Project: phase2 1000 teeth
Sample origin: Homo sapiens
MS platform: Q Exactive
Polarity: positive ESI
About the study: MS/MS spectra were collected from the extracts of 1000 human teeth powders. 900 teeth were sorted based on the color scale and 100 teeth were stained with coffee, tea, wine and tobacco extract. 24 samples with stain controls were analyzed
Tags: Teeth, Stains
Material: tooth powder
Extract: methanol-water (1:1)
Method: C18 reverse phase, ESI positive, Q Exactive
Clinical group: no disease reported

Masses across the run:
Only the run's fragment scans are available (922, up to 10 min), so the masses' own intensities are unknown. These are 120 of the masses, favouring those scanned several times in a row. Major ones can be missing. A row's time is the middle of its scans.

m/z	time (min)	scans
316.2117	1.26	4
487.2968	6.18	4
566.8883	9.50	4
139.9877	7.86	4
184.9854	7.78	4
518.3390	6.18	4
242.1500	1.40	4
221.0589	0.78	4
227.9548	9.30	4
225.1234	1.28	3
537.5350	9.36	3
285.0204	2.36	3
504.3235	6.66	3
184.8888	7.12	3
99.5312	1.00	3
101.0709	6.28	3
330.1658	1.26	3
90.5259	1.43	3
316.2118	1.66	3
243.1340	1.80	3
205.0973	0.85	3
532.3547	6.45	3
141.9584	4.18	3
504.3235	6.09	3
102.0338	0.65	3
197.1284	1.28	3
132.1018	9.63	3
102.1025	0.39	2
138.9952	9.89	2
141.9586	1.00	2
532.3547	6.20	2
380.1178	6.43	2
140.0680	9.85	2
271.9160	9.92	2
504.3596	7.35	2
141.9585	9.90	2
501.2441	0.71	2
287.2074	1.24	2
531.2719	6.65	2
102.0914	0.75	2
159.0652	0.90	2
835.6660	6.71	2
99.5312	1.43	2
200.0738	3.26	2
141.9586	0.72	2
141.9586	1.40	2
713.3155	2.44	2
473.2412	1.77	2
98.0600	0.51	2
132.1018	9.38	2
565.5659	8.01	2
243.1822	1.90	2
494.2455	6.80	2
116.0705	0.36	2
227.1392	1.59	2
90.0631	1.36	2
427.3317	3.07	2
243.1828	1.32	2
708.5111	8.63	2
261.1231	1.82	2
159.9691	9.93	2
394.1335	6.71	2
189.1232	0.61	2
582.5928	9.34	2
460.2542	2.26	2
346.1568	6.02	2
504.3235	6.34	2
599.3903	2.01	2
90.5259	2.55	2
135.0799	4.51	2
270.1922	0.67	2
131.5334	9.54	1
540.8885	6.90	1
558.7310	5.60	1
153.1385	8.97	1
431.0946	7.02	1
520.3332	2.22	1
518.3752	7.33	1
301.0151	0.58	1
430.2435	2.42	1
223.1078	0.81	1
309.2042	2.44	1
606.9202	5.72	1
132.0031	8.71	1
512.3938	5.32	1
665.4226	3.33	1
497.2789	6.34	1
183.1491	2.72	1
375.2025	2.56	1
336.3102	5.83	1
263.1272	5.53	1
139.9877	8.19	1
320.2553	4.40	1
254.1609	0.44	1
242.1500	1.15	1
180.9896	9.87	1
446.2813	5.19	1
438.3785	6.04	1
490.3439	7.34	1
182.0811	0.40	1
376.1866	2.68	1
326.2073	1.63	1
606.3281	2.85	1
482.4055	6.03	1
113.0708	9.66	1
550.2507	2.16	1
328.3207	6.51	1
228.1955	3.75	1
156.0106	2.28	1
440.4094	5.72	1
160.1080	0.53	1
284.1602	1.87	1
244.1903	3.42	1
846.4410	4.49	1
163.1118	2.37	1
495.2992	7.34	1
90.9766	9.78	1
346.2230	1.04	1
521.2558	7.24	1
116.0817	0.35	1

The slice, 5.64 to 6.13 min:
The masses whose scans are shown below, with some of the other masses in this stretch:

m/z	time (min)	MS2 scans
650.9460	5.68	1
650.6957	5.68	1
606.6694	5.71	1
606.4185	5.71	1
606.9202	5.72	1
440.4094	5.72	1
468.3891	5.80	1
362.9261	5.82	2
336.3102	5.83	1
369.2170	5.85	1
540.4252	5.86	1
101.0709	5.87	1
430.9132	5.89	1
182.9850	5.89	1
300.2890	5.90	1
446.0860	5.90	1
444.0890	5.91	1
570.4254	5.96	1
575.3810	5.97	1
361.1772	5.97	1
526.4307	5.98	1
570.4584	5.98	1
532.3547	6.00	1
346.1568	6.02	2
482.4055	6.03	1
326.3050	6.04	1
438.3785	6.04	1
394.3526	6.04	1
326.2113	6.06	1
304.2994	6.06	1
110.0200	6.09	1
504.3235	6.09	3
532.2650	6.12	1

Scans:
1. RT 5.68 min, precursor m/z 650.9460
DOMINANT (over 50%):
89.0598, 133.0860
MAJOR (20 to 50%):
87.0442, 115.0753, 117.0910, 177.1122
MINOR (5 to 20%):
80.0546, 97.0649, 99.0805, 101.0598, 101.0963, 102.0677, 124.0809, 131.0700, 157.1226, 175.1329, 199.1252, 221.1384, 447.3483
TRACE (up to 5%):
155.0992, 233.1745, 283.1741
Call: Small ions: 157.1226 C9H17O2+, 101.0963 C6H13O+, 101.0598 C5H9O2+, 97.0649 C6H9O+, 89.0598 C4H9O2+, 87.0442 C4H7O2+.

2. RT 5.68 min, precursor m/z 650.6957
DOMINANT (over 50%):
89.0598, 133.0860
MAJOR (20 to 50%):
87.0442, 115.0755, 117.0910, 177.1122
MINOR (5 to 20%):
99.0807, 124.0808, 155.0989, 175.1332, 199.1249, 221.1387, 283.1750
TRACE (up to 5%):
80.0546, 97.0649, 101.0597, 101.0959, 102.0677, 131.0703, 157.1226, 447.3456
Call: Small ions: 115.0755 C6H11O2+, 99.0807 C6H11O+, 89.0598 C4H9O2+, 87.0442 C4H7O2+.

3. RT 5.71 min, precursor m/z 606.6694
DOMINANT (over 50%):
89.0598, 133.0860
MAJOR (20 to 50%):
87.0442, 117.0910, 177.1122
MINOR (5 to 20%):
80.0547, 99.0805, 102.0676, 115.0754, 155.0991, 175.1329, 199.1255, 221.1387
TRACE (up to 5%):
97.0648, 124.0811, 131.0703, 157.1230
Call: Small ions: 89.0598 C4H9O2+, 87.0442 C4H7O2+.

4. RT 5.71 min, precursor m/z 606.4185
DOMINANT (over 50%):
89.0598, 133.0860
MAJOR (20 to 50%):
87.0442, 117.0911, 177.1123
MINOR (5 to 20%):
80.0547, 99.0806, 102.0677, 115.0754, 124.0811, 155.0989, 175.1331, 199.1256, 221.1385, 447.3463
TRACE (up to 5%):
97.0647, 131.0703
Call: Small ions: 133.0860 C6H13O3+, 117.0911 C6H13O2+, 99.0806 C6H11O+, 89.0598 C4H9O2+, 87.0442 C4H7O2+. Tentative formulas, best first: C31H60NO10+, score 0.25.

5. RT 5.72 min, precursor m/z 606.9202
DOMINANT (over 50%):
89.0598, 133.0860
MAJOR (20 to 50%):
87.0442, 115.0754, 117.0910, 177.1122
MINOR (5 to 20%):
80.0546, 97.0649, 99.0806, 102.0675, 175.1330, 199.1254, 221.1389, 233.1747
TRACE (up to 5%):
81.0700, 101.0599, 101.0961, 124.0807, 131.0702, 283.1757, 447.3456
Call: Small ions: 115.0754 C6H11O2+, 99.0806 C6H11O+, 97.0649 C6H9O+, 89.0598 C4H9O2+, 87.0442 C4H7O2+.

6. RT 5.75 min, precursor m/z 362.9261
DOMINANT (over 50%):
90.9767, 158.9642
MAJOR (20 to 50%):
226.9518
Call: Likely salt cluster ion. Confidence 0.80.

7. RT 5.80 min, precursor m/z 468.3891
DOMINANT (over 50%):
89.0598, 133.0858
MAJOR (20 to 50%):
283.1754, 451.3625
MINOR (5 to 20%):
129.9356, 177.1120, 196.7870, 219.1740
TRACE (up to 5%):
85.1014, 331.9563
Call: Ion C24H54NO7+, likely [M+NH4]+ of C24H50O7; structure open. Confidence 0.82. Class: Organooxygen compounds.
Chance of each structure for C24H50O7 [M+NH4]+: Hexaethylene glycol monododecyl ether, CCCCCCCCCCCCOCCOCCOCCOCCOCCOCCO: 0.38; CCCCCCCCCCC(C)OCCOCCOCCOCCOCCOCCO (in silico): 0.05; none of these: 0.57
Peak formulas, by exact mass: 85.1014 = C6H13+; 219.1740 = C15H23O+; 283.1754 = C12H27O7+; 451.3625 = C24H51O7+ (loss of NH3)

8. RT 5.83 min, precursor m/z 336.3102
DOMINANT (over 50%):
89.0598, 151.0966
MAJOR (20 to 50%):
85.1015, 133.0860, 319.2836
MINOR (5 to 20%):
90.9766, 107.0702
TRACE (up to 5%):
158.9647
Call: [M+NH4]+ of C18H38O4; probably Triethylene Glycol Monododecyl Ether, CCCCCCCCCCCCOCCOCCOCCO or a near isomer. Confidence 0.72. Class: Organooxygen compounds.
Peak formulas, by exact mass: 85.1015 = C6H13+; 107.0702 = C4H11O3+; 151.0966 = C6H15O4+; 319.2836 = C18H39O4+ (loss of NH3)

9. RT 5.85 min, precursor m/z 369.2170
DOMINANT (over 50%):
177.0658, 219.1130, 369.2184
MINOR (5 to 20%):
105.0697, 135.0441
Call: Ion C22H29N2O3+, likely [M+H]+ of C22H28N2O3; structure open. Confidence 0.87.
Peak formulas, by exact mass: 105.0697 = C8H9+; 135.0441 = C8H7O2+; 177.0658 = C9H9N2O2+; 219.1130 = C12H15N2O2+; 369.2184 = C22H29N2O3+ (precursor)

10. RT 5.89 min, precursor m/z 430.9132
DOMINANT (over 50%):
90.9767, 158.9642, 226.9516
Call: Likely salt cluster ion. Confidence 0.84.

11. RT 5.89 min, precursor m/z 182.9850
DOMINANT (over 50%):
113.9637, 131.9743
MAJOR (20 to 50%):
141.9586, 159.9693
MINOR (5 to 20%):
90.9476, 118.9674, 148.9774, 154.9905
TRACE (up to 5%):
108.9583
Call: Likely inorganic or metal-containing ion. Confidence 0.80.

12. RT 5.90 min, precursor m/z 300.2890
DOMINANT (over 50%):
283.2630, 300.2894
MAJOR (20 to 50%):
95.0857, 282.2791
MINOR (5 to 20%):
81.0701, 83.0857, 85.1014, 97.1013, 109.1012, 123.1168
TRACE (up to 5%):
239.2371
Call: [M+H]+ of C18H37NO2; probably Palmitoylethanolamide, CCCCCCCCCCCCCCCC(=O)NCCO or a near isomer. Confidence 0.76. Class: Organonitrogen compounds.
Peak formulas, by exact mass: 81.0701 = C6H9+; 83.0857 = C6H11+; 85.1014 = C6H13+; 95.0857 = C7H11+; 97.1013 = C7H13+; 109.1012 = C8H13+; 123.1168 = C9H15+; 239.2371 = C16H31O+ (loss of C2H7NO); 282.2791 = C18H36NO+ (loss of H2O); 283.2630 = C18H35O2+ (loss of NH3); 300.2894 = C18H38NO2+ (precursor)

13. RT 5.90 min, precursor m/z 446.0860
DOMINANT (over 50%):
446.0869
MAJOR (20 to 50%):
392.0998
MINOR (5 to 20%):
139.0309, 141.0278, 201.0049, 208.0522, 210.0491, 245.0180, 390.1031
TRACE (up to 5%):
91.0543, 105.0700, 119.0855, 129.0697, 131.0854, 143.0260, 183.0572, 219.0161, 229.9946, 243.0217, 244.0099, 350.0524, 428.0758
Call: Precursor loses H2O to 428.0758. Small ions: 131.0854 C10H11+, 129.0697 C10H9+, 119.0855 C9H11+, 105.0700 C8H9+, 91.0543 C7H7+.

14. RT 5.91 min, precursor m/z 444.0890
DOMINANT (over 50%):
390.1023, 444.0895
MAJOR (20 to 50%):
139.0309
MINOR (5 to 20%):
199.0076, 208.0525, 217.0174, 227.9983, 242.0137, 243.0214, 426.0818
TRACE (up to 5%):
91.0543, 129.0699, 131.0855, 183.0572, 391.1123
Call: Small ions: 131.0855 C10H11+, 129.0699 C10H9+.

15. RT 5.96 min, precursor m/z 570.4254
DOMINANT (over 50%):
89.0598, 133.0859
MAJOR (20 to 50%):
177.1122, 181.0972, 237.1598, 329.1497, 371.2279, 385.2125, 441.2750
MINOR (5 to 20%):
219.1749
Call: C34H52N2O4, seen as [M+NH4]+; assigned to Antioxidant 1024, CC(C)(C)c1cc(CCC(=O)NNC(=O)CCc2cc(C(C)(C)C)c(O)c(C(C)(C)C)c2)cc(C(C)(C)C)c1O. Confidence 0.92.
Chance of each structure for C34H52N2O4 [M+NH4]+: Antioxidant 1024, CC(C)(C)c1cc(CCC(=O)NNC(=O)CCc2cc(C(C)(C)C)c(O)c(C(C)(C)C)c2)cc(C(C)(C)C)c1O: 0.92; none of these: 0.08
Peak formulas, by exact mass: 181.0972 = C9H13N2O2+; 219.1749 = C15H23O+; 237.1598 = C13H21N2O2+; 329.1497 = C18H21N2O4+; 385.2125 = C22H29N2O4+; 441.2750 = C26H37N2O4+

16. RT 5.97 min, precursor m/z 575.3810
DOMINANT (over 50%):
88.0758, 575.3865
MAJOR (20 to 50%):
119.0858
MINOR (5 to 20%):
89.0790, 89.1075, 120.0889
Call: Appears at about the same time as scan 15, and the two masses fit one molecule, C34H52N2O4, as [M+NH4]+ there and [M+Na]+ here. Going by this scan only: Small ions: 119.0858 C9H11+, 89.1075 C4H13N2+, 88.0758 C4H10NO+.

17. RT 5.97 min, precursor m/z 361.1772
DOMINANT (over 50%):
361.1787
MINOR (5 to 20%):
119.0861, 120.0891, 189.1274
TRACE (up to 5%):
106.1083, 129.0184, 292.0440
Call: Best ion formula, uncertain: C22H26NaO3+. A better scan would help confirm this. Confidence 0.70.
Peak formulas, by exact mass: 119.0861 = C9H11+; 189.1274 = C13H17O+; 361.1787 = C22H26NaO3+ (precursor)

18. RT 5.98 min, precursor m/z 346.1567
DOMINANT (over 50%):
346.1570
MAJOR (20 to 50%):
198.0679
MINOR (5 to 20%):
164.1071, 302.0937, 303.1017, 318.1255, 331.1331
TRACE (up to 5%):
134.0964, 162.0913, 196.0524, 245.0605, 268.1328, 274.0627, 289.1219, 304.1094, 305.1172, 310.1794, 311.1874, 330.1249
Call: Ion C20H25ClNO2+, likely [M+H]+ of C20H24ClNO2; structure open. Confidence 0.81.
Chance of each structure for C20H24ClNO2 [M+H]+: CC1=CC(=O)C(C(C)C)=CC1=Nc1cc(C(C)C)c(O)c(Cl)c1C (in silico): 0.11; none of these: 0.89
Peak formulas, by exact mass: 134.0964 = C9H12N+; 162.0913 = C10H12NO+; 164.1071 = C10H14NO+; 196.0524 = C10H11ClNO+; 198.0679 = C10H13ClNO+; 268.1328 = C17H18NO2+ (loss of C3H7Cl); 274.0627 = C15H13ClNO2+ (loss of C5H12); 302.0937 = C17H17ClNO2+ (loss of C3H8); 303.1017 = C17H18ClNO2+•; 304.1094 = C17H19ClNO2+ (loss of C3H6); 305.1172 = C17H20ClNO2+•; 310.1794 = C20H24NO2+ (loss of HCl); 311.1874 = C20H25NO2+•; 318.1255 = C18H21ClNO2+ (loss of C2H4); 330.1249 = C19H21ClNO2+ (loss of CH4); 331.1331 = C19H22ClNO2+•; 346.1570 = C20H25ClNO2+ (precursor)

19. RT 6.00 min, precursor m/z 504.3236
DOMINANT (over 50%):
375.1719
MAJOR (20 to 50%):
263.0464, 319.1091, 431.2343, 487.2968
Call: Tentatively CC(C)(C)c1cc2c(c(C(C)(C)C)c1)OP(=O)(O)Oc1c(cc(C(C)(C)C)cc1C(C)(C)C)C2 (C29H43O4P, [M+NH4]+). Confidence 0.63.
Chance of each structure for C29H43O4P [M+NH4]+: CC(C)(C)c1cc2c(c(C(C)(C)C)c1)OP(=O)(O)Oc1c(cc(C(C)(C)C)cc1C(C)(C)C)C2: 0.63; none of these: 0.37
Peak formulas, by exact mass: 263.0464 = C13H12O4P+; 319.1091 = C17H20O4P+; 375.1719 = C21H28O4P+; 431.2343 = C25H36O4P+ (loss of C4H11N); 487.2968 = C29H44O4P+ (loss of NH3)

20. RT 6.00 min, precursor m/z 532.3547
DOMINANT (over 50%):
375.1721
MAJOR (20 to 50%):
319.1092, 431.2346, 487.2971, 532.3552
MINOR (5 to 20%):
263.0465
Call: Precursor loses C2H7N to 487.2971. Tentative formulas, best first: C31H51NO4P+, score 0.37.

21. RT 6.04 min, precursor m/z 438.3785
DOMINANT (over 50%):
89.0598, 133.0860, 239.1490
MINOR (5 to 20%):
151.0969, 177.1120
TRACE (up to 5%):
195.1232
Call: Ion C23H52NO6+, likely [M+NH4]+ of C23H48O6; structure open. Confidence 0.89.
Chance of each structure for C23H48O6 [M+NH4]+: 2-[2-[2-[2-(2-tridecoxyethoxy)ethoxy]ethoxy]ethoxy]ethanol, CCCCCCCCCCCCCOCCOCCOCCOCCOCCO: 0.20; CCCCCCCCCCCC(C)OCCOCCOCCOCCOCCO (in silico): 0.11; none of these: 0.69
Peak formulas, by exact mass: 151.0969 = C6H15O4+; 195.1232 = C8H19O5+; 239.1490 = C10H23O6+

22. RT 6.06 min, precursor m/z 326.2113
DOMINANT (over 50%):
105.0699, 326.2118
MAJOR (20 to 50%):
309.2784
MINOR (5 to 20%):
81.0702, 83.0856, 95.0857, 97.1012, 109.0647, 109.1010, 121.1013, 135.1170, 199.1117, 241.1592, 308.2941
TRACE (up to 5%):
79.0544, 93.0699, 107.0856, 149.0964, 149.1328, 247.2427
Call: Best ion formula, uncertain: C21H28NO2+. Confidence 0.81.
Peak formulas, by exact mass: 79.0544 = C6H7+; 81.0702 = C6H9+; 83.0856 = C6H11+; 93.0699 = C7H9+; 95.0857 = C7H11+; 97.1012 = C7H13+; 105.0699 = C8H9+; 107.0856 = C8H11+; 109.0647 = C7H9O+; 109.1010 = C8H13+; 121.1013 = C9H13+; 135.1170 = C10H15+; 149.0964 = C10H13O+; 149.1328 = C11H17+; 199.1117 = C14H15O+; 241.1592 = C17H21O+ (loss of C4H7NO); 326.2118 = C21H28NO2+ (precursor)

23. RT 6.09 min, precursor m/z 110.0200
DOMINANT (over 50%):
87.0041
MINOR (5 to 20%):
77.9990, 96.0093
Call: Likely inorganic or metal-containing ion. Confidence 0.92.

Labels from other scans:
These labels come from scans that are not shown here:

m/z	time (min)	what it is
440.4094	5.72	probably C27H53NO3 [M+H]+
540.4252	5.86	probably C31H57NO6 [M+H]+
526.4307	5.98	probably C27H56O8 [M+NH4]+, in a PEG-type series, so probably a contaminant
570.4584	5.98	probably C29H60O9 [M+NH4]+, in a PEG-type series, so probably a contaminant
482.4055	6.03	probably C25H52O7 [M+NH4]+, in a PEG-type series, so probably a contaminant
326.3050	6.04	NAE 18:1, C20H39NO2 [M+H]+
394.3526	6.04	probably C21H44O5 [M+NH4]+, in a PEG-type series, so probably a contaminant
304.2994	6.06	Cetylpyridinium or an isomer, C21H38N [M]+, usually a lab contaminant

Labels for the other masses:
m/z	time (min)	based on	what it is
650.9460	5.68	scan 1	no label
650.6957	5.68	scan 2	no label
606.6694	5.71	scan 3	no label
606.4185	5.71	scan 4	no label
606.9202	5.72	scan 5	no label
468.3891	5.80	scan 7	probably C24H50O7 [M+NH4]+
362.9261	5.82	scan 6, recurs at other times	probably a salt cluster ion (perhaps background, or a peak's tail)
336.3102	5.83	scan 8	likely Triethylene Glycol Monododecyl Ether or an isomer, C18H38O4 [M+NH4]+, usually a lab contaminant
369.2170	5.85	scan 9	probably C22H28N2O3 [M+H]+
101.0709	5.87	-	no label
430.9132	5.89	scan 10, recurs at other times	probably a salt cluster ion (perhaps background, or a peak's tail)
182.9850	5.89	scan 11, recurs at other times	probably an inorganic or metal-containing ion (perhaps background, or a peak's tail)
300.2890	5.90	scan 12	likely Palmitoylethanolamide or an isomer, C18H37NO2 [M+H]+
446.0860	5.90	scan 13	no label
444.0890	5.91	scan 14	no label
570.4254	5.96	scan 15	Antioxidant 1024, C34H52N2O4 [M+NH4]+, usually a lab contaminant
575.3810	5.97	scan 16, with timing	probably [M+Na]+ of the molecule that gives 570.4254 (Antioxidant 1024), usually a lab contaminant
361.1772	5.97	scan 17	tentatively C22H26NaO3+
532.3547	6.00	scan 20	no label
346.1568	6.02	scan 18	probably C20H24ClNO2 [M+H]+
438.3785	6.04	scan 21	probably C23H48O6 [M+NH4]+, in a PEG-type series, so probably a contaminant
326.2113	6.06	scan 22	tentatively C21H28NO2+
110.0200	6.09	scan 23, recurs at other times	probably an inorganic or metal-containing ion (perhaps background, or a peak's tail)
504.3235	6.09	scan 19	tentatively CC(C)(C)c1cc2c(c(C(C)(C)C)c1)OP(=O)(O)Oc1c(cc(C(C)(C)C)cc1C(C)(C)C)C2, C29H43O4P [M+NH4]+, usually a lab contaminant
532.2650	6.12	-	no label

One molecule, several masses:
- At 5.96 min, 2 masses probably come from one molecule, Antioxidant 1024 (C34H52N2O4), usually a lab contaminant: 570.4254 [M+NH4]+ and 575.3810 [M+Na]+.